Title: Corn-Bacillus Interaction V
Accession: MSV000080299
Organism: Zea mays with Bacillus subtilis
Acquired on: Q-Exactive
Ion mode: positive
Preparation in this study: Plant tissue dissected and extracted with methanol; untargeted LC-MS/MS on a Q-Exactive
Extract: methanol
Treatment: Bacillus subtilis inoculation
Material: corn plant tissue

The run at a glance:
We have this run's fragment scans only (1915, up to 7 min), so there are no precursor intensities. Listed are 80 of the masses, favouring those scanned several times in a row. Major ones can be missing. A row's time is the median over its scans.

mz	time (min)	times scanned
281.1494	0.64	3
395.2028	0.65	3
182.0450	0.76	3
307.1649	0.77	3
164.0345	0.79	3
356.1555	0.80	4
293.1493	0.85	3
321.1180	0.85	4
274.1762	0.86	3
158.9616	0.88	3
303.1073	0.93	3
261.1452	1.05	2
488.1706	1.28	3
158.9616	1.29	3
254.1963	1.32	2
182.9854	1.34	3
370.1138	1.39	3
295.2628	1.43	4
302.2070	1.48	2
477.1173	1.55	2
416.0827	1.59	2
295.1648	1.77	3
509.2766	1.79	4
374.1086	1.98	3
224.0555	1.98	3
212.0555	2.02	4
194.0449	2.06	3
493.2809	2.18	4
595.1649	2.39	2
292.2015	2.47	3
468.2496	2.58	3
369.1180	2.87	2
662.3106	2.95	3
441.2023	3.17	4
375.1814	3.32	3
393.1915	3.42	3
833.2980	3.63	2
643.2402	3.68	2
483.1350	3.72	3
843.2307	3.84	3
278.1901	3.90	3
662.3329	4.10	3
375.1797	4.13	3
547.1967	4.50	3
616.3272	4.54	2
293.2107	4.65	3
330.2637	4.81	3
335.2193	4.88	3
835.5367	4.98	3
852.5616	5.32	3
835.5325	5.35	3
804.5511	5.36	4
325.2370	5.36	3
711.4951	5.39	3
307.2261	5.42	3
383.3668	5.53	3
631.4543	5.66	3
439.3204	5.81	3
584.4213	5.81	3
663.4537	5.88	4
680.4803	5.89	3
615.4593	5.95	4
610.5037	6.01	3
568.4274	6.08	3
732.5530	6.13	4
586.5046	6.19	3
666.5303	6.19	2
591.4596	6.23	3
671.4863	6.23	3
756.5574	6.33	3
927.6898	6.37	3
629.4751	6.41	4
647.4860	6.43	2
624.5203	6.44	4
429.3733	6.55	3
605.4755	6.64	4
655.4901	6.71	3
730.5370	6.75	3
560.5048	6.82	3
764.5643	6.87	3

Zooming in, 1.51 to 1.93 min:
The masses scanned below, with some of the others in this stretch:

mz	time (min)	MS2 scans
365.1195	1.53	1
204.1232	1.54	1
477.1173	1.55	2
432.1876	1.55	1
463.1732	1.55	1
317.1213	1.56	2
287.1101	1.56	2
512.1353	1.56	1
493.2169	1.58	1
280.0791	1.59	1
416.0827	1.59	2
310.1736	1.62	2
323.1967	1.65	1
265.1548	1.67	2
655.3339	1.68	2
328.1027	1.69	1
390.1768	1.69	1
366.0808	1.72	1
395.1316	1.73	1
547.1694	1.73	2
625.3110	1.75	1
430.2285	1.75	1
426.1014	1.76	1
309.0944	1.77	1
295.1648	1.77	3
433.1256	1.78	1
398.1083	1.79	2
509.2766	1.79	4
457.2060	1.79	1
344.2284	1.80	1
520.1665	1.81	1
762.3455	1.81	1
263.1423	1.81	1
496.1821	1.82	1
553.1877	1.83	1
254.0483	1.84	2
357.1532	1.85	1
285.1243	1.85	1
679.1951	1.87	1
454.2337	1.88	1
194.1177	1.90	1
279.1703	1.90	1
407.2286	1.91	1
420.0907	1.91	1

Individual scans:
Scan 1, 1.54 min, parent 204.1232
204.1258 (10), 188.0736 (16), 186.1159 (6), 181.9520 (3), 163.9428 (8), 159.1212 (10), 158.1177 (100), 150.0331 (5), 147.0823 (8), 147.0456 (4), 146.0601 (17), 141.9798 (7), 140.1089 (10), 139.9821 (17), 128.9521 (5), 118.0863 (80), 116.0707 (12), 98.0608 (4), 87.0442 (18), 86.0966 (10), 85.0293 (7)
Composition C9H18NO4+; not identified further. Class: Carboxylic acids and derivatives.
Peak assignments: 85.0293 C4H5O2+; 86.0966 C5H12N+; 87.0442 C4H7O2+; 98.0608 C5H8NO+; 116.0707 C5H10NO2+ loss of C4H8O2; 118.0863 C5H12NO2+ loss of C4H6O2; 158.1177 C8H16NO2+ loss of CH2O2

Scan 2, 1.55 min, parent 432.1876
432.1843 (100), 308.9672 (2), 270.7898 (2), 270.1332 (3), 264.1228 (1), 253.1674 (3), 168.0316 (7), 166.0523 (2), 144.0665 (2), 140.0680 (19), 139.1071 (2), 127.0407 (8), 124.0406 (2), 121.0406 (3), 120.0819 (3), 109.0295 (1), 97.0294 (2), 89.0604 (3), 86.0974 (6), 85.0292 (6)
Precursor loses C6H10O5 to 270.1332. Small ions: 144.0665 C6H10NO3+, 120.0819 C8H10N+, 109.0295 C6H5O2+, 97.0294 C5H5O2+, 89.0604 C4H9O2+, 86.0974 C5H12N+, 85.0292 C4H5O2+.

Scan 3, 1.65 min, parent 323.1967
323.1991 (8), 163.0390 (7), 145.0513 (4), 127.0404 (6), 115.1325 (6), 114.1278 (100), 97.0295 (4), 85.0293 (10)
Ion formula probably C17H27N2O4+.
Peak assignments: 85.0293 C4H5O2+; 114.1278 C7H16N+; 163.0390 C9H7O3+; 323.1991 C17H27N2O4+ precursor

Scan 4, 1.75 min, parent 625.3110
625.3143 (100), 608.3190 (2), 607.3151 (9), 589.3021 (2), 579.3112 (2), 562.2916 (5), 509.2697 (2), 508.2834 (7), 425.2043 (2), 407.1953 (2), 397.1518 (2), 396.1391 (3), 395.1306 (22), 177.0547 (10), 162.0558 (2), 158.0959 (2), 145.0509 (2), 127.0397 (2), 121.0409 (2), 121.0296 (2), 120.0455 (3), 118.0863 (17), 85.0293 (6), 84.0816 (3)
Small ions: 158.0959 C11H12N+, 127.0397 C6H7O3+, 118.0863 C5H12NO2+, 85.0293 C4H5O2+, 84.0816 C5H10N+.

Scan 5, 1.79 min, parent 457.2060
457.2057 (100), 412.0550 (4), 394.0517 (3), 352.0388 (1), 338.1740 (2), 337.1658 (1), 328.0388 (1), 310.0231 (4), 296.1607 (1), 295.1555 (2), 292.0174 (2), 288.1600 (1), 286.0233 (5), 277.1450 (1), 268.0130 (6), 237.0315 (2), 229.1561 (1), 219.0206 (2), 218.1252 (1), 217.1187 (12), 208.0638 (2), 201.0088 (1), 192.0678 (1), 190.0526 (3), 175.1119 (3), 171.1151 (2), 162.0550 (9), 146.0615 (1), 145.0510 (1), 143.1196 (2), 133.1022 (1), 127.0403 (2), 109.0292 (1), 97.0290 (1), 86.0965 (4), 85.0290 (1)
Precursor loses C6H10O5 to 295.1555. Small ions: 133.1022 C10H13+, 109.0292 C6H5O2+, 97.0290 C5H5O2+, 86.0965 C5H12N+, 85.0290 C4H5O2+.

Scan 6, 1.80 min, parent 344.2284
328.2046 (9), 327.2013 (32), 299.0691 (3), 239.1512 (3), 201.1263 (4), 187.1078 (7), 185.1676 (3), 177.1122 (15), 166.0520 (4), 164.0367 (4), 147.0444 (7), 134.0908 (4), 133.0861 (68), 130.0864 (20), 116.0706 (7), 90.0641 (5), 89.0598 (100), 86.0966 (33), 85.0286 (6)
Composition C14H34NO8+; not identified further. Class: Organooxygen compounds.
Peak assignments: 85.0286 C4H5O2+; 89.0598 C4H9O2+; 133.0861 C6H13O3+; 147.0444 C9H7O2+; 177.1122 C8H17O4+; 327.2013 C14H31O8+ loss of NH3

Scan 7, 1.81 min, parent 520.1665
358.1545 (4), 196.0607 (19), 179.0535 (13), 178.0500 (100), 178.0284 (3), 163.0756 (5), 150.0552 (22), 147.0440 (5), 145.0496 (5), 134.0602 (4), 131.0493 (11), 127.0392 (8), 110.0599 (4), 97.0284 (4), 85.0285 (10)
Ion C21H30NO14+, likely [M+H]+ of C21H29NO14; structure open.
Peak assignments: 85.0285 C4H5O2+; 97.0284 C5H5O2+; 127.0392 C6H7O3+; 131.0493 C9H7O+; 145.0496 C6H9O4+; 147.0440 C9H7O2+; 150.0552 C8H8NO2+; 163.0756 C10H11O2+; 178.0500 C9H8NO3+; 196.0607 C9H10NO4+

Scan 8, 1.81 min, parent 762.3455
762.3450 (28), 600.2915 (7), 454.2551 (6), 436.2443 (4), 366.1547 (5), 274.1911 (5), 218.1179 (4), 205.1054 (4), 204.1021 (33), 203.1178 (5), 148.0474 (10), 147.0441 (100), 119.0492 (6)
Ion C37H52N3O14+, likely [M+H]+ of C37H51N3O14; structure open.
Ranked candidates for C37H51N3O14 [M+H]+: O=C(C=Cc1ccc(OC2OC(CO)C(O)C(O)C2O)cc1)NCCCCNCCCNC(=O)C=Cc1ccc(OC2OC(CO)C(O)C(O)C2O)cc1 (in silico) 0.13; something else 0.87
Peak assignments: 119.0492 C8H7O+; 147.0441 C9H7O2+; 203.1178 C12H15N2O+; 204.1021 C12H14NO2+; 274.1911 C16H24N3O+; 366.1547 C18H24NO7+; 436.2443 C22H34N3O6+; 454.2551 C22H36N3O7+; 600.2915 C31H42N3O9+; 762.3450 C37H52N3O14+ precursor

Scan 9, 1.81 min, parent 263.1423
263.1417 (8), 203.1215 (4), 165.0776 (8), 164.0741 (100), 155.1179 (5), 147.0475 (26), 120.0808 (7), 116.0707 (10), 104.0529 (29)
Ion C11H23N2O3S+, likely [M+H]+ of C11H22N2O3S; structure open. Class: Carboxylic acids and derivatives.
Ranked candidates for C11H22N2O3S [M+H]+: COC(=O)C(CCSC)NC(=O)C(N)C(C)C (in silico) 0.19; something else 0.81
Peak assignments: 104.0529 C4H10NS+; 116.0707 C5H10NO2+; 120.0808 C8H10N+; 147.0475 C6H11O2S+; 155.1179 C8H15N2O+; 164.0741 C6H14NO2S+ loss of C5H9NO; 263.1417 C11H23N2O3S+ precursor

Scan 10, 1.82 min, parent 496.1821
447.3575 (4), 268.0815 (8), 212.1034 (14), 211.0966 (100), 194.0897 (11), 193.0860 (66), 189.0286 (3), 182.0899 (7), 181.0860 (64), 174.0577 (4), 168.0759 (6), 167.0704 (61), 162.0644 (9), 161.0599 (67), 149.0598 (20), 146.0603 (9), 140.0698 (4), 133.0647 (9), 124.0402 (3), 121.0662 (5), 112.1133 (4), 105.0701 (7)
Ion formula probably C23H30NO11+.
Peak assignments: 105.0701 C8H9+; 133.0647 C9H9O+; 146.0603 C9H8NO+; 149.0598 C9H9O2+; 161.0599 C10H9O2+; 167.0704 C9H11O3+; 181.0860 C10H13O3+; 193.0860 C11H13O3+; 211.0966 C11H15O4+; 212.1034 C11H16O4+•; 268.0815 C12H14NO6+

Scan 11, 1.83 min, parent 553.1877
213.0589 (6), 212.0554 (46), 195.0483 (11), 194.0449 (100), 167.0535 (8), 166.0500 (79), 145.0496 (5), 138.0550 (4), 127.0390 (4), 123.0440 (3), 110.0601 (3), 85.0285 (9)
[M+NH4]+ of C21H29NO15; a weak lead is DIBOA dihexose, COc1ccc2c(c1)OC(OC1OC(CO)C(O)C(OC3OC(CO)C(O)C(O)C3O)C1O)C(=O)N2O or something close to it.
Ranked candidates for C21H29NO15 [M+NH4]+: DIBOA dihexose, COc1ccc2c(c1)OC(OC1OC(CO)C(O)C(OC3OC(CO)C(O)C(O)C3O)C1O)C(=O)N2O 0.26; COc1ccc2c(c1)OC(OC1OC(CO)C(O)C(O)C1O)C(=O)N2OC1OC(CO)C(O)C(O)C1O 0.13; COc1ccc2c(c1)OC(OC1OC(COC3OC(CO)C(O)C(O)C3O)C(O)C(O)C1O)C(=O)N2O (in silico) 0.05; COc1ccc2c(c1)OC(OC1OC(CO)C(OC3OC(CO)C(O)C(O)C3O)C(O)C1O)C(=O)N2O (in silico) 0.03; DIMBOA + O-Hex-Hex, COc1ccc2c(c1)OC(OC1OC(CO)C(O)C(O)C1OC1OC(CO)C(O)C(O)C1O)C(=O)N2O (in silico) 0.03; something else 0.50
Peak assignments: 85.0285 C4H5O2+; 127.0390 C6H7O3+; 145.0496 C6H9O4+; 166.0500 C8H8NO3+; 194.0449 C9H8NO4+; 212.0554 C9H10NO5+

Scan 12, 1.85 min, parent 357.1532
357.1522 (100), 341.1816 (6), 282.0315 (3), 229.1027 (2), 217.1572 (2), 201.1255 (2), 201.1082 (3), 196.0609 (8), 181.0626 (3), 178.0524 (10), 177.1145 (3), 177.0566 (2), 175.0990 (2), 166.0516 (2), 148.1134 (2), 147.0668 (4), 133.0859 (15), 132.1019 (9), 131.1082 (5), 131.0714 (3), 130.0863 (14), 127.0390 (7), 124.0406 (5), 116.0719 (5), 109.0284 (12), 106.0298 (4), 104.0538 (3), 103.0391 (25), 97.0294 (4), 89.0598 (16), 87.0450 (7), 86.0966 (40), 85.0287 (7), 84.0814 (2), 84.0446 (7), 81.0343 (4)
Small ions: 103.0391 C4H7O3+, 97.0294 C5H5O2+, 89.0598 C4H9O2+, 87.0450 C4H7O2+, 86.0966 C5H12N+, 85.0287 C4H5O2+, 84.0446 C4H6NO+, 81.0343 C5H5O+.

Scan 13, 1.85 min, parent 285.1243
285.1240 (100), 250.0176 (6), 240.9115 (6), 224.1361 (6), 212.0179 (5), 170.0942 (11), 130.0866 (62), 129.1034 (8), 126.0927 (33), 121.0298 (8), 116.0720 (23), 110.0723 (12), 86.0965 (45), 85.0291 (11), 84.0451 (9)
Appears at about the same time as scan 9, and together they fit one molecule, C11H22N2O3S, as [M+H]+ there and [M+Na]+ here. That would make the ion C11H22N2NaO3S+.
Peak assignments: 84.0451 C4H6NO+; 85.0291 C4H5O2+; 86.0965 C5H12N+; 130.0866 C6H12NO2+; 285.1240 C11H22N2NaO3S+ precursor

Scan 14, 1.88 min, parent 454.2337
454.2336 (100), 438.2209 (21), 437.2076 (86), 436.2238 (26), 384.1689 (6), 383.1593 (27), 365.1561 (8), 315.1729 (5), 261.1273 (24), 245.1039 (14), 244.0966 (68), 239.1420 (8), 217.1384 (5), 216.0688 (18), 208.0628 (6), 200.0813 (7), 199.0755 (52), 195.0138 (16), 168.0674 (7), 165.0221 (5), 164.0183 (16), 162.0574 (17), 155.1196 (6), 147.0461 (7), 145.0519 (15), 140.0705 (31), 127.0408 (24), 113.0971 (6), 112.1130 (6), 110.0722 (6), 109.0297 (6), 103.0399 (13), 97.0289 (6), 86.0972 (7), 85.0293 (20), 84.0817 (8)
Ion formula probably C25H32N3O5+.
Peak assignments: 84.0817 C5H10N+; 85.0293 C4H5O2+; 86.0972 C5H12N+; 97.0289 C5H5O2+; 103.0399 C4H7O3+; 110.0722 C5H8N3+; 112.1130 C7H14N+; 113.0971 C7H13O+; 127.0408 C9H5N+•; 140.0705 C7H10NO2+; 145.0519 C9H7NO+•; 199.0755 C13H11O2+; 216.0688 C15H8N2+•; 244.0966 C14H14NO3+; 245.1039 C14H15NO3+•; 261.1273 C19H17O+; 383.1593 C21H23N2O5+ loss of C4H9N; 384.1689 C24H22N3O2+; 436.2238 C25H30N3O4+ loss of H2O; 437.2076 C25H29N2O5+ loss of NH3; 454.2336 C25H32N3O5+ precursor

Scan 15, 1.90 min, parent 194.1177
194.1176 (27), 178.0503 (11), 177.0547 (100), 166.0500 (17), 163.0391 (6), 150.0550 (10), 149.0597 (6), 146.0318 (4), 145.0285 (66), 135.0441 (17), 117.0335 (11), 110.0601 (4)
Ion formula probably C11H16NO2+. Some main peaks are unassigned, so the spectrum may be mixed.

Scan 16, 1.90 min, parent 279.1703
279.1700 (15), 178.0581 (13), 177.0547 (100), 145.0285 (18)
Likely Feruloylcadaverine, COc1cc(C=CC(=O)NCCCCCN)ccc1O (C15H22N2O3, [M+H]+).
Ranked candidates for C15H22N2O3 [M+H]+: Feruloylcadaverine, COc1cc(C=CC(=O)NCCCCCN)ccc1O 0.72; something else 0.28
Peak assignments: 145.0285 C9H5O2+; 177.0547 C10H9O3+ feruloyl acylium; 279.1700 C15H23N2O3+ precursor

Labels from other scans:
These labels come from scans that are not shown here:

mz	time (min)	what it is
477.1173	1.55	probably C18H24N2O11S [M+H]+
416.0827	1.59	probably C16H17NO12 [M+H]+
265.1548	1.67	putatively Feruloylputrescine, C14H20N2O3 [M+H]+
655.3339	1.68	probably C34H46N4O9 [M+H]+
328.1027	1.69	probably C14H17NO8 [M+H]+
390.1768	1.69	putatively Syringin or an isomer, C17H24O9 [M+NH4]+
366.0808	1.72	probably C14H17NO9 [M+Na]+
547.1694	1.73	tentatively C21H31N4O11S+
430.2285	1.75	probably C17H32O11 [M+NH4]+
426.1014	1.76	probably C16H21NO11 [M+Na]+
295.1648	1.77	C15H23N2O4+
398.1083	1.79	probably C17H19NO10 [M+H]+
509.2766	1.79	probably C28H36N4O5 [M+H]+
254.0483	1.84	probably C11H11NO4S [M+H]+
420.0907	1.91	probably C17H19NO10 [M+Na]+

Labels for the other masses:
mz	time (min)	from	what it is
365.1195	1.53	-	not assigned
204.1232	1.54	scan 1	C9H18NO4+
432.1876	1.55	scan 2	not assigned
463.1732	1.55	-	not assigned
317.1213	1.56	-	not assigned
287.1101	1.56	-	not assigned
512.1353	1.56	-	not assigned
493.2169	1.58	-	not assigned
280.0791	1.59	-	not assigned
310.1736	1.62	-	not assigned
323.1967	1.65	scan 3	tentatively C17H27N2O4+
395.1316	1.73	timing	probably [M+Na]+ of the molecule that gives 390.1768 (putatively Syringin or an isomer)
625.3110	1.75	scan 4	not assigned
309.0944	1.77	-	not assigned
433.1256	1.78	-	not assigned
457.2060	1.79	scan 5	not assigned
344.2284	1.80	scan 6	C14H34NO8+
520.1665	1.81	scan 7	probably C21H29NO14 [M+H]+
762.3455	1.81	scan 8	probably C37H51N3O14 [M+H]+
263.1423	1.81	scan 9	probably C11H22N2O3S [M+H]+
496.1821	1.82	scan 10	tentatively C23H30NO11+
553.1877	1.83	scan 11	tentatively DIBOA dihexose or an isomer, C21H29NO15 [M+NH4]+
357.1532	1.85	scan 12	not assigned
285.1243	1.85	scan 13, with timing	probably [M+Na]+ of the molecule that gives 263.1423 (C11H22N2O3S)
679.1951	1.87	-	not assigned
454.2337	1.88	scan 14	tentatively C25H32N3O5+
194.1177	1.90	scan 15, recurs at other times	tentatively C11H16NO2+ (the spectrum may be mixed) (perhaps background, or a peak's tail)
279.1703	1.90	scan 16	likely Feruloylcadaverine, C15H22N2O3 [M+H]+
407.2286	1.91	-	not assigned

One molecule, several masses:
- At 1.69 min, 2 masses probably come from one molecule, putatively Syringin or an isomer (C17H24O9): 390.1768 [M+NH4]+ and 395.1316 [M+Na]+.
- At 1.81 min, 2 masses probably come from one molecule, C11H22N2O3S: 263.1423 [M+H]+ and 285.1243 [M+Na]+.